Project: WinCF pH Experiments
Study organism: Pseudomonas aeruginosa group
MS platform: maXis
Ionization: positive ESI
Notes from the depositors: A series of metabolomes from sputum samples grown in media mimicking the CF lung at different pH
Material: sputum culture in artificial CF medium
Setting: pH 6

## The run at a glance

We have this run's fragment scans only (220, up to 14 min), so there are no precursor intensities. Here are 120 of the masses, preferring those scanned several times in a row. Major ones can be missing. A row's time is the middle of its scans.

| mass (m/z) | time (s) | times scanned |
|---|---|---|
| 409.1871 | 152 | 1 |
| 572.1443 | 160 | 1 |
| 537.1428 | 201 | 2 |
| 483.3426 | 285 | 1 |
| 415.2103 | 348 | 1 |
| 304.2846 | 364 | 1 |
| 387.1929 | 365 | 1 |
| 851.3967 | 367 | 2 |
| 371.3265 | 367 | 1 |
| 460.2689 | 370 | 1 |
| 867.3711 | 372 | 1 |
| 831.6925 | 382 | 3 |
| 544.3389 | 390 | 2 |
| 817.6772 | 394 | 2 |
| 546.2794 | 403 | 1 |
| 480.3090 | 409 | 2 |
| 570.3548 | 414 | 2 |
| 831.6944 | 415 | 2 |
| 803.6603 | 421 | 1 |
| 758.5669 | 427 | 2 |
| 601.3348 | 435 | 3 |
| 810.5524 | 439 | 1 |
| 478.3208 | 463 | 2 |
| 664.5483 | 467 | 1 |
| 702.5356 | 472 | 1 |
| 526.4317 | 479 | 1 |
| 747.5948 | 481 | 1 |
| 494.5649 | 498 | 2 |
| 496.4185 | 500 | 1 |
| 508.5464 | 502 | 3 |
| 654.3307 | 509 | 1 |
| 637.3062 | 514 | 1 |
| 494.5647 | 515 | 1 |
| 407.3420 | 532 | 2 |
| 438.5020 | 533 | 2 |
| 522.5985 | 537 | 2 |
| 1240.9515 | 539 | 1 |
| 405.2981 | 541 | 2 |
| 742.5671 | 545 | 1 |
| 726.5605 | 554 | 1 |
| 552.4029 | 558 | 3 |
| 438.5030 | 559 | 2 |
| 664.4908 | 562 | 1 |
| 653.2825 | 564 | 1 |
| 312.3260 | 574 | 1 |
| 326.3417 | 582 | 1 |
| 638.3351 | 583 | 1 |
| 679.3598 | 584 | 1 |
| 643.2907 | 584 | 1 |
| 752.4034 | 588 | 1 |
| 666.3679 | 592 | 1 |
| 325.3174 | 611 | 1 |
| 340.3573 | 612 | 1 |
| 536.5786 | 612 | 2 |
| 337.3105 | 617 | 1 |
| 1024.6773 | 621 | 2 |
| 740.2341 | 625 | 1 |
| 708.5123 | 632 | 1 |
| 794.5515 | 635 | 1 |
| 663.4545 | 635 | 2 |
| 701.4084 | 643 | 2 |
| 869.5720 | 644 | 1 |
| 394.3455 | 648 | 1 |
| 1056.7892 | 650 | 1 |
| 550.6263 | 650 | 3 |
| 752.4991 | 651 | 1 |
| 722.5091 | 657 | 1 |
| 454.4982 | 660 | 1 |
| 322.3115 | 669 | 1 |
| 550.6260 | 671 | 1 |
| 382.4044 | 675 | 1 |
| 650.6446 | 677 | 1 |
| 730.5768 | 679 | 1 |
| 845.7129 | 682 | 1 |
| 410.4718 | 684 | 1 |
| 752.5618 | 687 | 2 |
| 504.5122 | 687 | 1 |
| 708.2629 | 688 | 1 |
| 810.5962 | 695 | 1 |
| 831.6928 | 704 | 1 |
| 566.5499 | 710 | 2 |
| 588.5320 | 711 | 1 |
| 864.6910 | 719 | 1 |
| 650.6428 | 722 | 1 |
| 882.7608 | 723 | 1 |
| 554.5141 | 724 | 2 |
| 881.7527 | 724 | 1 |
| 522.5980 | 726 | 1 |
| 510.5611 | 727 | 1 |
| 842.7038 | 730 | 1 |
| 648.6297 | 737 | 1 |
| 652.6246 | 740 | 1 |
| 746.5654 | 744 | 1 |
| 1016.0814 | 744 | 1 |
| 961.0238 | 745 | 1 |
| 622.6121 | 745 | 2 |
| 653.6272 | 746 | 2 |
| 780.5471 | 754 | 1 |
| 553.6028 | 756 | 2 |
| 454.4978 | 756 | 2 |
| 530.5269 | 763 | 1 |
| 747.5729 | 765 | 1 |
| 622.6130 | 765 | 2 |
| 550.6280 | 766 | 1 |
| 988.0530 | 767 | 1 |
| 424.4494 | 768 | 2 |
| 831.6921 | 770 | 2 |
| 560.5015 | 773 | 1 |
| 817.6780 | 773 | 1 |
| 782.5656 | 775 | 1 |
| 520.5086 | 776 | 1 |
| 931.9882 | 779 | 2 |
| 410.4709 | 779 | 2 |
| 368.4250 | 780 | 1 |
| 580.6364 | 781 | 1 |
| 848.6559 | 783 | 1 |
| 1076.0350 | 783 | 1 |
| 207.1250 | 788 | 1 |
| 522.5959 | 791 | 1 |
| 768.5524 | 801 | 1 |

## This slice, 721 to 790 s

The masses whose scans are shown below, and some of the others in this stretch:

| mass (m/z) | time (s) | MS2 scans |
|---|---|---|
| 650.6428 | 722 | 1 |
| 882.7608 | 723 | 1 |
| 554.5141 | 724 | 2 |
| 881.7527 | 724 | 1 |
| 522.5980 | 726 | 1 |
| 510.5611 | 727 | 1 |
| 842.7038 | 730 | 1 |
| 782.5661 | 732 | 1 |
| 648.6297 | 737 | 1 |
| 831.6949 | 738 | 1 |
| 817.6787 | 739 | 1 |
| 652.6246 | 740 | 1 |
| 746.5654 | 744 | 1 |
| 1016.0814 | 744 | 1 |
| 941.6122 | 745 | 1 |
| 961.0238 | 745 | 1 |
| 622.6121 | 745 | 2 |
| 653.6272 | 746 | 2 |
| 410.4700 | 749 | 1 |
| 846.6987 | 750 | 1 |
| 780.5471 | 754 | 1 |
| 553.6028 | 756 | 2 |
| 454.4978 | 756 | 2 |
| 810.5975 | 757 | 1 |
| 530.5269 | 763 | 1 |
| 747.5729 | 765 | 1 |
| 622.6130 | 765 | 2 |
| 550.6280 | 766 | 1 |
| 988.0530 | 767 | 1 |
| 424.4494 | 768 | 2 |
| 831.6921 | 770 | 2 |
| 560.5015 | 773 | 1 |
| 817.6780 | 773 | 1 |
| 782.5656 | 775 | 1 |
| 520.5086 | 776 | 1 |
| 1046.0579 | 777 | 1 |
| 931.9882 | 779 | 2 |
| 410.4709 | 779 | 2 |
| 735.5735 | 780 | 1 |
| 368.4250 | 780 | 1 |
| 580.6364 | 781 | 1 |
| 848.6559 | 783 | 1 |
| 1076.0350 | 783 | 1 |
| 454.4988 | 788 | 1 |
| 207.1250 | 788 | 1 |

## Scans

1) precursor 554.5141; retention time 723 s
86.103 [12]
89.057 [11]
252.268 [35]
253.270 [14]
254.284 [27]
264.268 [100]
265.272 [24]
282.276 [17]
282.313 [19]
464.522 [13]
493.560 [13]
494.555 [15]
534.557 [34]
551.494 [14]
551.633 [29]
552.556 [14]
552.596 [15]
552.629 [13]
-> Probably Cer 34:1;O3, C34H67NO4, as [M+H]+. Some main peaks are unassigned, so the spectrum may be mixed.

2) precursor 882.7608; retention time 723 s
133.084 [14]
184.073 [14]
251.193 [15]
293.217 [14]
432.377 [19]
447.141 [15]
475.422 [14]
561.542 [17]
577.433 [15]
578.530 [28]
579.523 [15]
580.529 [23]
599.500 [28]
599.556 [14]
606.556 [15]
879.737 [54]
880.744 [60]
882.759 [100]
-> Best ion formula, uncertain: C56H100NO6+. This scan alone may not settle the call.

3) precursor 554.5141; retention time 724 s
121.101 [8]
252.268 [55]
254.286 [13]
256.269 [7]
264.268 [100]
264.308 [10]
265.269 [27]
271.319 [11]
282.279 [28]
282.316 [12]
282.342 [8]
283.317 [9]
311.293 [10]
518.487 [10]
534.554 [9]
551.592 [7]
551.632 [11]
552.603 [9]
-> Probably Cer 34:1;O3, C34H67NO4, as [M+H]+.
Peak formulas, by exact mass: 311.293 = C20H39O2+; 282.316 = C19H40N+; 282.279 = C18H36NO+; 264.268 = C18H34N+; 252.268 = C17H34N+; 121.101 = C9H13+

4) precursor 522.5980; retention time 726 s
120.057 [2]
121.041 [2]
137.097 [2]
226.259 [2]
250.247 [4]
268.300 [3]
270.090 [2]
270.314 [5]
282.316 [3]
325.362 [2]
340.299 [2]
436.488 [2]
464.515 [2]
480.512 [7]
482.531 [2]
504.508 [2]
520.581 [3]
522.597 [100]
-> Best ion formula, uncertain: C36H76N+.

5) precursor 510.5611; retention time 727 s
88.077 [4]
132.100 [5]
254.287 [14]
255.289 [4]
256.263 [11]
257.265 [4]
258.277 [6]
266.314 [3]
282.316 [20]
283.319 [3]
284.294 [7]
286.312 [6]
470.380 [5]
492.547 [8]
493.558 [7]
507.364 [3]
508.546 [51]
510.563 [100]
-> Best ion formula, uncertain: C34H72NO+.

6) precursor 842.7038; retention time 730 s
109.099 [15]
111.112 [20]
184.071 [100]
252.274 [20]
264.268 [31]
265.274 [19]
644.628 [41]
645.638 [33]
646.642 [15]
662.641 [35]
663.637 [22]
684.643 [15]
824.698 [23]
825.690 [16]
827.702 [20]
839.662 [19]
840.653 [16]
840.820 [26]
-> Precursor ion composition C49H97NO7P+; no structure assigned.
Peak formulas, by exact mass: 684.643 = C42H87NO3P+; 662.641 = C43H84NO3+; 264.268 = C18H34N+

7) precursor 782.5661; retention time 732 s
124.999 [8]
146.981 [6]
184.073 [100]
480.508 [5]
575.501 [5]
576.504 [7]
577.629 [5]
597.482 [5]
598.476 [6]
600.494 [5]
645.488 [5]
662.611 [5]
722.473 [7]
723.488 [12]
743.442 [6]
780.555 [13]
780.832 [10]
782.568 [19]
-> Ion C44H81NO8P+, likely [M+H]+ of C44H80NO8P; structure open. Likely class: Glycerophospholipids.
Peak formulas, by exact mass: 782.568 = C44H81NO8P+ (precursor); 662.611 = C42H80NO4+; 597.482 = C32H70O7P+; 575.501 = C37H67O4+; 124.999 = C2H6O4P+

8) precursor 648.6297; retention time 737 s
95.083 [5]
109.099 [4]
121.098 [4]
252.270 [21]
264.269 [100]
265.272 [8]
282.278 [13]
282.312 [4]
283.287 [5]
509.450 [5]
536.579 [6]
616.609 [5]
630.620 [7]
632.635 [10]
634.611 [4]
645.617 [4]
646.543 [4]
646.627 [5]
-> Level 3: Cer 18:1;O2/24:1 | C42H81NO3 | [M+H]+. Double-bond positions are not determined.
Peak formulas, by exact mass: 634.611 = C41H80NO3+ (loss of CH2); 630.620 = C42H80NO2+ (loss of H2O); 536.579 = C36H74NO+; 282.278 = C18H36NO+; 264.269 = C18H34N+

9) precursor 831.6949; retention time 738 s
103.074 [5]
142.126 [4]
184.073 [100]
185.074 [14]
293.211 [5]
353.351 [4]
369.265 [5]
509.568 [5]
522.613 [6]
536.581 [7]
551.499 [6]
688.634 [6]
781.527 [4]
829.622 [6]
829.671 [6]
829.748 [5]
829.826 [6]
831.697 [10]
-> Ion C47H96N2O7P+, likely [M+H]+ of C47H95N2O7P; structure open. Likely class: Glycerophospholipids.
Peak formulas, by exact mass: 831.697 = C47H96N2O7P+ (precursor); 688.634 = C41H87NO4P+; 551.499 = C35H67O4+; 509.568 = C35H73O+; 353.351 = C22H45N2O+; 293.211 = C18H29O3+; 103.074 = C5H11O2+

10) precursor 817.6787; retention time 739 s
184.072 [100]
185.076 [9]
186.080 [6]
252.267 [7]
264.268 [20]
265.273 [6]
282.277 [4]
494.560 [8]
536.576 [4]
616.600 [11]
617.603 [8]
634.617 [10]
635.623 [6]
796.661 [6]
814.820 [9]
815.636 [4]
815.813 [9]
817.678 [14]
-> Best ion formula, uncertain: C46H94N2O7P+.
Peak formulas, by exact mass: 817.678 = C46H94N2O7P+ (precursor); 617.603 = C45H77+; 616.600 = C41H78NO2+; 264.268 = C18H34N+; 252.267 = C17H34N+

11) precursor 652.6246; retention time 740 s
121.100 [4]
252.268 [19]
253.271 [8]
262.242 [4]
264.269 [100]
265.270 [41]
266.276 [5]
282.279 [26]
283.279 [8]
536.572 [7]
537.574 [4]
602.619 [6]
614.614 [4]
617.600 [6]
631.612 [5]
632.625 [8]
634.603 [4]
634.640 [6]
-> Ion C41H82NO4+, likely [M+H]+ of C41H81NO4; structure open. Likely class: Sphingolipids.
Peak formulas, by exact mass: 282.279 = C18H36NO+; 264.269 = C18H34N+; 252.268 = C17H34N+

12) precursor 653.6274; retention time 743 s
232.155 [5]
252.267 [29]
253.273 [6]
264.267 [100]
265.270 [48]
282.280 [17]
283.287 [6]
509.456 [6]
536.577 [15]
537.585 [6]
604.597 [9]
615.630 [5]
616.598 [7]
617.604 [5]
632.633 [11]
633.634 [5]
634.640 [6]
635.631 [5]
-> A weak lead: Cer 41:1;O3, C41H81NO4, [M+H]+. What was isolated is the M+1 isotope of that ion.

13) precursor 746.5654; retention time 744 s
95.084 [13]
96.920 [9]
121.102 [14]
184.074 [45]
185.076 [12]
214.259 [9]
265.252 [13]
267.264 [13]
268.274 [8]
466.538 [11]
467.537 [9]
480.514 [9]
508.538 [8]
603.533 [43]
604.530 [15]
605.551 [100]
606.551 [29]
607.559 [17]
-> Best ion formula, uncertain: C41H81NO8P+. Likely class: Glycerophospholipids.
Peak formulas, by exact mass: 605.551 = C39H73O4+; 604.530 = C38H70NO4+; 603.533 = C39H71O4+; 480.514 = C32H66NO+; 265.252 = C18H33O+; 121.102 = C9H13+

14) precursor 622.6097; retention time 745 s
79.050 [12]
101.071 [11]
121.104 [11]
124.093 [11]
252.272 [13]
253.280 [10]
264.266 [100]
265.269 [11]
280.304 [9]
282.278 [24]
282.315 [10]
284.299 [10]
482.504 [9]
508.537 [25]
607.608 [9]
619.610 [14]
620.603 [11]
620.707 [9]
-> Lipid: Cer 18:1;O2/22:0 (C40H79NO3, [M+H]+). Double-bond positions are not determined.
Peak formulas, by exact mass: 282.315 = C19H40N+; 282.278 = C18H36NO+

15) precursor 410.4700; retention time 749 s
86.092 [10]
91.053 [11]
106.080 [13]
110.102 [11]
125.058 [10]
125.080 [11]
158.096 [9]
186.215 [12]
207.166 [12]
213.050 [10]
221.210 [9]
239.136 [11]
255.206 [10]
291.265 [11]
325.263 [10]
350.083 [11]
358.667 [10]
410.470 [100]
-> Best ion formula, uncertain: C28H60N+. This scan alone may not settle the call. Some main peaks are unassigned, so the spectrum may be mixed.

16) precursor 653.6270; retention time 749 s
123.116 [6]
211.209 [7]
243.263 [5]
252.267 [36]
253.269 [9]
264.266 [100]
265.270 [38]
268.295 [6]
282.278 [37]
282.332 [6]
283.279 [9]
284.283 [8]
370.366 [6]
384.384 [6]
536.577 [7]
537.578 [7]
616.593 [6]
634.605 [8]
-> Best ion formula, uncertain: C41H82NO4+. What was isolated is the M+1 isotope of that ion.

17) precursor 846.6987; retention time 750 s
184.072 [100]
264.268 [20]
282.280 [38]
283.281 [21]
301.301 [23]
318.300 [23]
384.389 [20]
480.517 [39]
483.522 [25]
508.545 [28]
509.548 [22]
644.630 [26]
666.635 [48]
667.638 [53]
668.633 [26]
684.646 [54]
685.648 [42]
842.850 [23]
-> [M+H]+ of PC 40:0, C48H96NO8P (rule-based lipid annotation). Sum composition; the individual chains are not resolved.
Peak formulas, by exact mass: 685.648 = C46H85O3+; 684.646 = C42H86NO5+; 668.633 = C45H82NO2+; 667.638 = C46H83O2+; 666.635 = C42H84NO4+; 644.630 = C43H82NO2+; 508.545 = C34H70NO+; 318.300 = C18H40NO3+; 282.280 = C18H36NO+; 264.268 = C18H34N+

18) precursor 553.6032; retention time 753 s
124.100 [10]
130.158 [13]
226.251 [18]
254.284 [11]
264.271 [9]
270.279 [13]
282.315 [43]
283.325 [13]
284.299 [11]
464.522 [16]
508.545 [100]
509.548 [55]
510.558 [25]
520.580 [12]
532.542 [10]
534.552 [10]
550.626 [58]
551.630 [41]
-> Precursor loses C2H7N to 508.545.

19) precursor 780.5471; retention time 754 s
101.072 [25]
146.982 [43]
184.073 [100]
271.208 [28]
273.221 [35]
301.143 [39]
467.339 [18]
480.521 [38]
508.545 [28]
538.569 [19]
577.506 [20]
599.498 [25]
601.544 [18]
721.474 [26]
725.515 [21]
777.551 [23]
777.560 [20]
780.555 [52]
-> Best ion formula, uncertain: C42H80NNaO8P+. This ion alone may not settle the call.
Peak formulas, by exact mass: 780.555 = C42H80NNaO8P+ (precursor); 725.515 = C41H74O8P+; 721.474 = C39H71NaO8P+ (loss of C3H9N); 508.545 = C34H70NO+; 301.143 = C18H21O4+; 273.221 = C19H29O+; 146.982 = C2H5NaO4P+

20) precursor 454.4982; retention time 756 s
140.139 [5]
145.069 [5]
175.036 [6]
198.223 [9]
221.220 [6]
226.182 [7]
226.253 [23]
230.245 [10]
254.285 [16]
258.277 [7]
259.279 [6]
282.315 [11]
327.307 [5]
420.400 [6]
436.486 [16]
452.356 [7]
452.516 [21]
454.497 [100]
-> Best ion formula, uncertain: C30H64NO+.

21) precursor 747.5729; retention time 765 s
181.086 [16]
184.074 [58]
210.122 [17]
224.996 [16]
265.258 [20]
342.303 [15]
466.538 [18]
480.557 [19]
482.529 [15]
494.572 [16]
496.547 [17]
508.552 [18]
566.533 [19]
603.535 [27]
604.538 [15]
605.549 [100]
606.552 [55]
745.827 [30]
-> Best ion formula, uncertain: C41H81NO8P+. What was isolated is the M+1 isotope of that ion.

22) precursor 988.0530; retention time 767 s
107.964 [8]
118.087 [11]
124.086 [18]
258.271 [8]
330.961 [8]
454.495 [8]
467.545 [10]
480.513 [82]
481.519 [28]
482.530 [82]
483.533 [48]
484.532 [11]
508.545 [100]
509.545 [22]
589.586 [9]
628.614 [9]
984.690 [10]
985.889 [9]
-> Low-mass fragments fit 124.086 C6H10N3+, 118.087 C5H12NO2+.

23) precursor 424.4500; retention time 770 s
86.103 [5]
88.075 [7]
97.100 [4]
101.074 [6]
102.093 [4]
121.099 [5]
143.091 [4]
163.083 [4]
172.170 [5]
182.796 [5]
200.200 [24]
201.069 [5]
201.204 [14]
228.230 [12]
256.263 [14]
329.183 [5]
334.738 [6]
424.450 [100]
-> Best ion formula, uncertain: C28H58NO+. This scan alone may not settle the call.

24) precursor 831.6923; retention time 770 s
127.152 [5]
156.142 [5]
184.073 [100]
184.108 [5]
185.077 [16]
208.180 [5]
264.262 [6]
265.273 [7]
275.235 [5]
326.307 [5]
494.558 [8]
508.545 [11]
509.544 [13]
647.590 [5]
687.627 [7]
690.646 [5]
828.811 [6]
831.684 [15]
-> A weak lead: SM 42:1;O3, C47H95N2O7P, [M+H]+.
Peak formulas, by exact mass: 831.684 = C47H96N2O7P+ (precursor); 508.545 = C34H70NO+; 275.235 = C19H31O+

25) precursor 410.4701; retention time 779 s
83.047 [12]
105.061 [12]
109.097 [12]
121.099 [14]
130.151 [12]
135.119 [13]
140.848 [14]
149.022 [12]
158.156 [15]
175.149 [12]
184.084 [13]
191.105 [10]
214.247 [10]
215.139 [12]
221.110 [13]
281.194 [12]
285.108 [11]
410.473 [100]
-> Best ion formula, uncertain: C28H60N+. This scan alone may not settle the call. Some main peaks are unassigned, so the spectrum may be mixed.

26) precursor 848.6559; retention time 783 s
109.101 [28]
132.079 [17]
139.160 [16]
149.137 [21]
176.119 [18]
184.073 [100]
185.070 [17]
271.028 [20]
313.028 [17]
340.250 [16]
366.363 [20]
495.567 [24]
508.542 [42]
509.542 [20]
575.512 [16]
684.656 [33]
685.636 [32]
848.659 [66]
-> Level 3: PC O-42:6 | C50H90NO7P | [M+H]+. Only the total of carbons and double bonds is known.
Peak formulas, by exact mass: 848.659 = C50H91NO7P+ (precursor); 508.542 = C34H70NO+; 340.250 = C19H34NO4+; 109.101 = C8H13+

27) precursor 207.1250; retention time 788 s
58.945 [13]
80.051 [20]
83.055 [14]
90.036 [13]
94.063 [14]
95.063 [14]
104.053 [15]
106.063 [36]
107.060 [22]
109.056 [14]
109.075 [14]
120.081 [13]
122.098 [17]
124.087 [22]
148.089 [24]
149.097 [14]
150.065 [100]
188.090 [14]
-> Low-mass fragments fit 149.097 C10H13O+, 120.081 C8H10N+, 107.060 C6H7N2+.

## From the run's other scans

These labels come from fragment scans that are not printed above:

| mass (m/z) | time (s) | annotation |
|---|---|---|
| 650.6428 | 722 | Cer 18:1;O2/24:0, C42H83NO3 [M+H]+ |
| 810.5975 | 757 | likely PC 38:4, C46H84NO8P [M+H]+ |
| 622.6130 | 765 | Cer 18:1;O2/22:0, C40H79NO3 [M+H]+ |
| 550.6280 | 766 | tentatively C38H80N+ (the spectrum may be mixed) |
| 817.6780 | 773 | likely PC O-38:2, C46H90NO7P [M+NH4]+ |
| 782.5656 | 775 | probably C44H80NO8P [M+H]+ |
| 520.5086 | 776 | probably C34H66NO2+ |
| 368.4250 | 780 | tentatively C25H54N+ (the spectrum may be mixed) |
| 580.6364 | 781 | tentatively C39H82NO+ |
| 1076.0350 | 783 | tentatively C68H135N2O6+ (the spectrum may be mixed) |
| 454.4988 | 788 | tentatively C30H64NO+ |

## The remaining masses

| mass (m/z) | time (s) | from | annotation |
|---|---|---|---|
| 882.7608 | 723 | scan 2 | tentatively C56H100NO6+ |
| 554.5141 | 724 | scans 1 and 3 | likely Cer 34:1;O3, C34H67NO4 [M+H]+ (the spectrum may be mixed) |
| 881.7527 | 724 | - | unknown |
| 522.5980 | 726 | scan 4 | tentatively C36H76N+ |
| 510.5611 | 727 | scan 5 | tentatively C34H72NO+ |
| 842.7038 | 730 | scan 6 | C49H97NO7P+ |
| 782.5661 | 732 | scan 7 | probably C44H80NO8P [M+H]+ |
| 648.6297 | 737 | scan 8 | Cer 18:1;O2/24:1, C42H81NO3 [M+H]+ |
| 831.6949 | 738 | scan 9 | probably C47H95N2O7P [M+H]+ |
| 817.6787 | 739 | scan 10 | tentatively C46H94N2O7P+ |
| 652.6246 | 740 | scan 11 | probably C41H81NO4 [M+H]+ |
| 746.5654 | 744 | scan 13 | tentatively C41H81NO8P+ |
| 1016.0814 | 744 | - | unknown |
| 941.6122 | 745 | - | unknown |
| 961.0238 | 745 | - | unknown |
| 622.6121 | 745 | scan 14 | Cer 18:1;O2/22:0, C40H79NO3 [M+H]+ |
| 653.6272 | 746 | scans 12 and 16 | perhaps an isotope peak of C41H82NO4+ |
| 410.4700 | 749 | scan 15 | tentatively C28H60N+ (the spectrum may be mixed) |
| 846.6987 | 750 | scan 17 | PC 40:0, C48H96NO8P [M+H]+ |
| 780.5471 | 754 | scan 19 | tentatively C42H80NNaO8P+ |
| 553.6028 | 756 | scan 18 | unknown |
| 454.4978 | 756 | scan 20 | tentatively C30H64NO+ |
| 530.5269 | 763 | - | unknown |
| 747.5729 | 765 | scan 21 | perhaps an isotope peak of C41H81NO8P+ |
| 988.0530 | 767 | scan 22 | unknown |
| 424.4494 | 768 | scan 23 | tentatively C28H58NO+ |
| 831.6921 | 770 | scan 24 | tentatively SM 42:1;O3, C47H95N2O7P [M+H]+ |
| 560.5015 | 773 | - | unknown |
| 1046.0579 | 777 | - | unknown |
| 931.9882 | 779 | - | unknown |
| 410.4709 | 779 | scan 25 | tentatively C28H60N+ (the spectrum may be mixed) |
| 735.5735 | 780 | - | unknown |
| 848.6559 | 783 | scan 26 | PC O-42:6, C50H90NO7P [M+H]+ |
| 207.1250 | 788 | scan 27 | unknown |